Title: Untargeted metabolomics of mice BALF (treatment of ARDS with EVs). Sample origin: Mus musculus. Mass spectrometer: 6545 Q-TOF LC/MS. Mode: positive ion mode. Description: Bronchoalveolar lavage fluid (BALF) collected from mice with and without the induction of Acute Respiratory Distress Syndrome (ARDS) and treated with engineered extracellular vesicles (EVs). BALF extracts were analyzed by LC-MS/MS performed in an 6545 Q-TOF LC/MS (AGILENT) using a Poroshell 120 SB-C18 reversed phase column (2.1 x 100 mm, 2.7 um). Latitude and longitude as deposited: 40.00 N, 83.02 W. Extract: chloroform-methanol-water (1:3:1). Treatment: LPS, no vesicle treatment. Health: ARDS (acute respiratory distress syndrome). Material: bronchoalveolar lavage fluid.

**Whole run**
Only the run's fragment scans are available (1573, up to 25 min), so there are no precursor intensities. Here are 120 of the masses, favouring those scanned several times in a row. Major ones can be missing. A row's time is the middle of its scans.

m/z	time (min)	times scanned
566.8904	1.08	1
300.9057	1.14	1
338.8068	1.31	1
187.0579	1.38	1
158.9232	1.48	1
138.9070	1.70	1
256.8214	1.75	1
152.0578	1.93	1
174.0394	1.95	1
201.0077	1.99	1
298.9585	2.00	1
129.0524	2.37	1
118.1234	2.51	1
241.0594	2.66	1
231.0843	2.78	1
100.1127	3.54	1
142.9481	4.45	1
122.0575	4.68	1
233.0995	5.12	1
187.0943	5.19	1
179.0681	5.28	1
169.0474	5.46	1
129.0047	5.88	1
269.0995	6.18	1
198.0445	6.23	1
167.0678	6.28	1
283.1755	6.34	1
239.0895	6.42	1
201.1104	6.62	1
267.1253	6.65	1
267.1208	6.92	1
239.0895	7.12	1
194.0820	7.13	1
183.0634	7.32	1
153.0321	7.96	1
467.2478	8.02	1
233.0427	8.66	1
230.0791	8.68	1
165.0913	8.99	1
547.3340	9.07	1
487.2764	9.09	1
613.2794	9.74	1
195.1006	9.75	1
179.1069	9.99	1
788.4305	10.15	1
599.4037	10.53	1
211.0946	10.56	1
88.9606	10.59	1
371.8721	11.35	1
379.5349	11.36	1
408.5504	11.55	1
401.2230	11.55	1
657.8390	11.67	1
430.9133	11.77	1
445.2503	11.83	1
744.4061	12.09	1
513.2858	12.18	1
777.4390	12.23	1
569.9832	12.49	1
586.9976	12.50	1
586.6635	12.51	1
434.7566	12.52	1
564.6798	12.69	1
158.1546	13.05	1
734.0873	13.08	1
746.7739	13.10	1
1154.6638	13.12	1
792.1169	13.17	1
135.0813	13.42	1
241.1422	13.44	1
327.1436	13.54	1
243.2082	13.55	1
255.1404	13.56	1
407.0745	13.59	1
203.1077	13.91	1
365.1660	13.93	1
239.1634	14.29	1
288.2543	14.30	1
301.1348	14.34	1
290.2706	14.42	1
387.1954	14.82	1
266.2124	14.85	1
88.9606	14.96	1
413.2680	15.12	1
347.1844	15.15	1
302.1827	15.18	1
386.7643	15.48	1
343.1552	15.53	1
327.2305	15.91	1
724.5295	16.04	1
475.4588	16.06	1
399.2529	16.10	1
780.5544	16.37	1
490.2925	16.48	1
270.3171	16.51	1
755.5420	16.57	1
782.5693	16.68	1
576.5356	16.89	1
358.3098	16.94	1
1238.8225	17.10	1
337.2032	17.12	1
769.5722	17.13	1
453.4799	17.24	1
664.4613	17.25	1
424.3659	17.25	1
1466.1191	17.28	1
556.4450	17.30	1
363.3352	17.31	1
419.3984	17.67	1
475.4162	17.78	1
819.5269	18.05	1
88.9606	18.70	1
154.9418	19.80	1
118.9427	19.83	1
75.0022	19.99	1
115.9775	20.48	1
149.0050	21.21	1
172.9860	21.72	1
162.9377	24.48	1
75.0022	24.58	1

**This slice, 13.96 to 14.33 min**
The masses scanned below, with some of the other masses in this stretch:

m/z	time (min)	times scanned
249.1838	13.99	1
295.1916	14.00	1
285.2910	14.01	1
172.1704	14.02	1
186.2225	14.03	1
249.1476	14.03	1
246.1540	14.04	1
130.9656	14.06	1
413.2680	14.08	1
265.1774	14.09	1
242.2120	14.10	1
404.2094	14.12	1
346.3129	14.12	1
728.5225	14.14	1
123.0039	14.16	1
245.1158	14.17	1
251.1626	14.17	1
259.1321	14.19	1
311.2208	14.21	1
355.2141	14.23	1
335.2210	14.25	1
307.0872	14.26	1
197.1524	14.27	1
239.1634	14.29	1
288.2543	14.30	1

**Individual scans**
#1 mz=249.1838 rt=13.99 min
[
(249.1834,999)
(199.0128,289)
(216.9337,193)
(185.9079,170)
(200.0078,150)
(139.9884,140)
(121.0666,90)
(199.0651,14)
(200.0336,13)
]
Tentative composition C14H26NaO2+. This ion alone may not settle the call.

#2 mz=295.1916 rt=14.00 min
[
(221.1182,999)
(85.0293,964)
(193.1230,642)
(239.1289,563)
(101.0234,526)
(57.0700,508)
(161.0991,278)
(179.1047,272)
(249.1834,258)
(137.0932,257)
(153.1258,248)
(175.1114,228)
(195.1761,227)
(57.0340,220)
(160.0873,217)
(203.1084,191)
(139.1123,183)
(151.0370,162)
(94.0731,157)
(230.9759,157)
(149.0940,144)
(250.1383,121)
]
Neutral losses: C4H8 to 239.1289. Ranked ion formulas (unconfirmed): C17H27O4+ 0.87. The first would be C17H26O4 as [M+H]+. If C17H27O4+: fragments: 249.1834 C16H25O2+, 239.1289 C13H19O4+, 221.1182 C13H17O3+, 195.1761 C13H23O+, 193.1230 C12H17O2+, 175.1114 C12H15O+, 139.1123 C9H15O+, 101.0234 C4H5O3+, 85.0293 C4H5O2+, 57.0700 C4H9+, 57.0340 C3H5O+. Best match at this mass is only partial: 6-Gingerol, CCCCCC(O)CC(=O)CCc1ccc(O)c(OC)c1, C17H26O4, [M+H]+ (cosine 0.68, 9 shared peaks).

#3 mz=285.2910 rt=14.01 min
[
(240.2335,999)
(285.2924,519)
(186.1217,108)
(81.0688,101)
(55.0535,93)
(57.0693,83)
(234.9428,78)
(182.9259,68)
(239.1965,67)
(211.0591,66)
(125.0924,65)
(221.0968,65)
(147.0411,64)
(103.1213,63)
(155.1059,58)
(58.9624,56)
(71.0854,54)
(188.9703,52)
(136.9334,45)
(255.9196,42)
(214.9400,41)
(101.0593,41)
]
Ion C17H37N2O+, likely [M+H]+ of C17H36N2O; structure open. Confidence 0.84.
Assigned peaks:
- 55.0535 C4H7+
- 57.0693 C4H9+
- 71.0854 C5H11+
- 81.0688 C6H9+
- 240.2335 C15H30NO+
- 285.2924 C17H37N2O+ precursor

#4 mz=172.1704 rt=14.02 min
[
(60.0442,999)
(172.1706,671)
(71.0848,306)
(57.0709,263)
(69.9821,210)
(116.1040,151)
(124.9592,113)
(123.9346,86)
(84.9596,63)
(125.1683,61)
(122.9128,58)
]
Ion C10H22NO+, likely [M+H]+ of C10H21NO; structure open. Confidence 0.84. Class: Carboxylic acids and derivatives. This scan alone may not settle the call.
Possible structures for C10H21NO [M+H]+ (probability):
- 0.18 WS-23, CNC(=O)C(C)(C(C)C)C(C)C
- 0.03 1-octoxyethenamine, C=C(N)OCCCCCCCC
- 0.03 Decanamide, CCCCCCCCCC(N)=O
- 0.76 something else
Assigned peaks:
- 57.0709 C4H9+
- 60.0442 C2H6NO+
- 71.0848 C5H11+
- 172.1706 C10H22NO+ precursor

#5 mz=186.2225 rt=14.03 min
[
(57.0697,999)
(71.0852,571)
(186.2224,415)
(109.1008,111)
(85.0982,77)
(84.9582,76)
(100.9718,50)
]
Ion formula C12H28N+; adduct and structure open. Confidence 1.00. Class: Organonitrogen compounds.
Assigned peaks:
- 57.0697 C4H9+
- 71.0852 C5H11+
- 186.2224 C12H28N+ precursor

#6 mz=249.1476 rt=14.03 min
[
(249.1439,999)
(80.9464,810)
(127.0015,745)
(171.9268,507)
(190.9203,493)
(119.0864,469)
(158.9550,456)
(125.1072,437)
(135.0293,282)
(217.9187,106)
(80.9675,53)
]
Unknown.

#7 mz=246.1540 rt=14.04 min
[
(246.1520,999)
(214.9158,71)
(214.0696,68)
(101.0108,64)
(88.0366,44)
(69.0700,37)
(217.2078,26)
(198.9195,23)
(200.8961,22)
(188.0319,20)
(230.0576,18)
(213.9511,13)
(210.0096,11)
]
Tentative composition C12H24NO2S+. This scan alone may not settle the call.

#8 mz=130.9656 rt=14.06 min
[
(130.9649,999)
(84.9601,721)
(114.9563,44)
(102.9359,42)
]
Reads as inorganic or metal-containing ion. This scan alone may not settle the call. Confidence 0.72.

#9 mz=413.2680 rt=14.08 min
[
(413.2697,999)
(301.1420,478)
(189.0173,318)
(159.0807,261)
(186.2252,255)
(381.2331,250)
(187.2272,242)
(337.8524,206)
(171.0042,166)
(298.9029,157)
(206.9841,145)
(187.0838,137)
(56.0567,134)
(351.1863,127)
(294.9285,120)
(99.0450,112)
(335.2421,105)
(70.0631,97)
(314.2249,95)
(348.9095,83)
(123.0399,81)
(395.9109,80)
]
Unassigned.

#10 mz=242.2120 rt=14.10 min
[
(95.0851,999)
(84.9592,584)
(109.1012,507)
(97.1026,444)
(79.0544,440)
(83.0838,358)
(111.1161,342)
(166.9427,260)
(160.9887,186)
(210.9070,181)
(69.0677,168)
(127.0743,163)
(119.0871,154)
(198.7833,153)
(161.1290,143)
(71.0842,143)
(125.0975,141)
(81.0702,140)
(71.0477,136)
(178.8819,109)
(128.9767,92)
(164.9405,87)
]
Ion formula C14H28NO2+; adduct and structure open. Confidence 0.97.
Assigned peaks:
- 79.0544 C6H7+
- 81.0702 C6H9+
- 95.0851 C7H11+
- 97.1026 C7H13+
- 109.1012 C8H13+
- 111.1161 C8H15+
- 125.0975 C8H13O+
- 127.0743 C7H11O2+

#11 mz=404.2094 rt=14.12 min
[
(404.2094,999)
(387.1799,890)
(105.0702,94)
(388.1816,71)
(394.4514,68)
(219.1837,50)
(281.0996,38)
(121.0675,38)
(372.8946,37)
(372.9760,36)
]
Ion C22H30NO6+, likely [M+NH4]+ of C22H26O6; structure open. This scan alone may not settle the call. Confidence 0.89.
Possible structures for C22H26O6 [M+NH4]+ (probability):
- 0.42 Cc1ccc(C2OC3COC(c4ccc(C)cc4)OC3C(C(O)CO)O2)cc1
- 0.08 Cc1ccc(C2OCC(C(O)C(O)C3COC(c4ccc(C)cc4)O3)O2)cc1
- 0.04 Cc1ccccc1C1OC2COC(c3ccccc3C)OC2C(C(O)CO)O1
- 0.03 Cc1ccc(C2OCC(C3OC(c4ccc(C)cc4)OC3C(O)CO)O2)cc1
- 0.43 something else
Assigned peaks:
- 105.0702 C8H9+
- 387.1799 C22H27O6+
- 404.2094 C22H30NO6+ precursor

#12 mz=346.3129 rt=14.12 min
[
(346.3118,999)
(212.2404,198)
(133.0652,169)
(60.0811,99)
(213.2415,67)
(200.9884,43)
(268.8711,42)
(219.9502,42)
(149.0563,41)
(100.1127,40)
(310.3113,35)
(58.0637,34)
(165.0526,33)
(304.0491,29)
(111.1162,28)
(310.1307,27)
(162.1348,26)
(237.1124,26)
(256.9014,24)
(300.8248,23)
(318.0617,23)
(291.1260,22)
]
Unknown.

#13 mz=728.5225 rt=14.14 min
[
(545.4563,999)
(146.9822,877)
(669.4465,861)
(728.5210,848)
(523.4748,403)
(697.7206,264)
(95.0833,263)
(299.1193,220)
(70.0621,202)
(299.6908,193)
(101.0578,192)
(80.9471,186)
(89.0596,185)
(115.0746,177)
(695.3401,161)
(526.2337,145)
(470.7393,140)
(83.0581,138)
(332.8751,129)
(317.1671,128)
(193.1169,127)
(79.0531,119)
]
Likely the lipid PC 30:0 (C38H76NO8P, [M+Na]+). Confidence 0.75.
Assigned peaks:
- 115.0746 C6H11O2+
- 146.9822 C2H5NaO4P+
- 669.4465 C35H67NaO8P+
- 728.5210 C38H76NNaO8P+ precursor

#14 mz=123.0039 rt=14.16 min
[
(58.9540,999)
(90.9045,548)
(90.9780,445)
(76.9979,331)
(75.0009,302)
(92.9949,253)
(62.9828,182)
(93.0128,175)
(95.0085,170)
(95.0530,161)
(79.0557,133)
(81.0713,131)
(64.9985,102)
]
Reads as inorganic or metal-containing ion. This scan alone may not settle the call. Confidence 0.67.

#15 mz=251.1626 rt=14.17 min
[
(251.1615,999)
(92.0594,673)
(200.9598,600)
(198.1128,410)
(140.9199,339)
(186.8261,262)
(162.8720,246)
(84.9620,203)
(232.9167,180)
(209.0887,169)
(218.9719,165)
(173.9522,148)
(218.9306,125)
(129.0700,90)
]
Tentative composition C13H24NaO3+. This ion alone may not settle the call. Some main peaks are unassigned, so the spectrum may be mixed.

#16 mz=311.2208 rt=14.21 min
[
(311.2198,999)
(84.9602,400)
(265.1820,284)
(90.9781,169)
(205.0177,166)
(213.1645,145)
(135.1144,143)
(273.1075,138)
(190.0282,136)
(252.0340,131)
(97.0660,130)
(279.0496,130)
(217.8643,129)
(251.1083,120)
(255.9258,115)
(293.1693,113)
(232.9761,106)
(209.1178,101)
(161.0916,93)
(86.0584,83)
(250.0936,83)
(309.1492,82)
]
Tentative composition C18H31O4+. The call may need more than this one scan.

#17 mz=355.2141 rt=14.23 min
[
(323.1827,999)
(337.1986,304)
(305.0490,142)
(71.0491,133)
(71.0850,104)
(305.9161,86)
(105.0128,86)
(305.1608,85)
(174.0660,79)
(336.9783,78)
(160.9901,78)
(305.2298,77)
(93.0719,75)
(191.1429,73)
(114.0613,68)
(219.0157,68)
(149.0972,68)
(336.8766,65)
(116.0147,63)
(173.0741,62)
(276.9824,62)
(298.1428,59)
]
Unknown.

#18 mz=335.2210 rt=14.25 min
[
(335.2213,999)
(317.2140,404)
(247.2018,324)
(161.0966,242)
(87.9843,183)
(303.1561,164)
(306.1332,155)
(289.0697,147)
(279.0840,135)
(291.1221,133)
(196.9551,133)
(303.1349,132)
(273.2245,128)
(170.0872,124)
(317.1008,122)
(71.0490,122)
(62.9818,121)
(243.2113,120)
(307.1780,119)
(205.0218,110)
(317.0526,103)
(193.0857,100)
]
Tentative composition C20H31O4+. This scan alone may not settle the call.

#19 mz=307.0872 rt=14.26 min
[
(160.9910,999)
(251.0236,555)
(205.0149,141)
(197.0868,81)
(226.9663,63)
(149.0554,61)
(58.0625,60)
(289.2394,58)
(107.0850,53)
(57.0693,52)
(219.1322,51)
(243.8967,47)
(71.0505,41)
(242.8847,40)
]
Neutral losses: C4H8 to 251.0236.

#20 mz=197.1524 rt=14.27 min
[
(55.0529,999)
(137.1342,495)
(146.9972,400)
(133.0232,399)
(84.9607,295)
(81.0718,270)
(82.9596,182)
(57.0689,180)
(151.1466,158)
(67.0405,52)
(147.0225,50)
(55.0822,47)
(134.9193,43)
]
Neutral losses: CH2O2 to 151.1466.

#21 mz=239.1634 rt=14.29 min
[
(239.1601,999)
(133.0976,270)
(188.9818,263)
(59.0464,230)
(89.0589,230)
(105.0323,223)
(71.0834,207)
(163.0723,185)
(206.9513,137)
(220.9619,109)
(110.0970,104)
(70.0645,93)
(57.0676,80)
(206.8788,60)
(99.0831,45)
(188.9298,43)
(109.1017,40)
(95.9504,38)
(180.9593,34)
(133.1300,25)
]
No confident match or formula.

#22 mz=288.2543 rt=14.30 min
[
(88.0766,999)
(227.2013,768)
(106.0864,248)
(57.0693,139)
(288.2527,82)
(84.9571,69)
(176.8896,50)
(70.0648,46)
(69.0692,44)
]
Formula C16H33NO3, ion [M+H]+. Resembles Lauryl diethanolamide (CCCCCCCCCCCC(=O)N(CCO)CCO) but not peak for peak; possibly an isomer. Chain isomers are possible. Compound class: Fatty Acyls.
Assigned peaks:
- 57.0693 C4H9+
- 69.0692 C5H9+
- 70.0648 C4H8N+
- 88.0766 C4H10NO+
- 106.0864 C4H12NO2+
- 227.2013 C14H27O2+
- 288.2527 C16H34NO3+ precursor

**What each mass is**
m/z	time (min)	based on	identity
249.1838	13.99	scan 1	tentatively C14H26NaO2+
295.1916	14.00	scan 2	not assigned
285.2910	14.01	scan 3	probably C17H36N2O [M+H]+
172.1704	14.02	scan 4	probably C10H21NO [M+H]+
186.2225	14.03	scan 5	C12H28N+
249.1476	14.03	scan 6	not assigned
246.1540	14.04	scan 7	tentatively C12H24NO2S+
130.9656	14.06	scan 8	probably an inorganic or metal-containing ion
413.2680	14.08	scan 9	not assigned
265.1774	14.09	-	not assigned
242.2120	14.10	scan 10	C14H28NO2+
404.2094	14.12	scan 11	probably C22H26O6 [M+NH4]+
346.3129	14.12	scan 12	not assigned
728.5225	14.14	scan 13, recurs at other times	likely PC 30:0, C38H76NO8P [M+Na]+ (perhaps background, or a peak's tail)
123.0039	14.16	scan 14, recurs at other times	probably an inorganic or metal-containing ion (perhaps background, or a peak's tail)
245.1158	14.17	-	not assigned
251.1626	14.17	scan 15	tentatively C13H24NaO3+ (the spectrum may be mixed)
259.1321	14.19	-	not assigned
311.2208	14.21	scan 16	tentatively C18H31O4+
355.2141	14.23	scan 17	not assigned
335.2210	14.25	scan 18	tentatively C20H31O4+
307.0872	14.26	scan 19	not assigned
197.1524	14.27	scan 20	not assigned
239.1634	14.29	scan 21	not assigned
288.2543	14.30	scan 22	tentatively Lauryl diethanolamide or an isomer, C16H33NO3 [M+H]+, usually a lab contaminant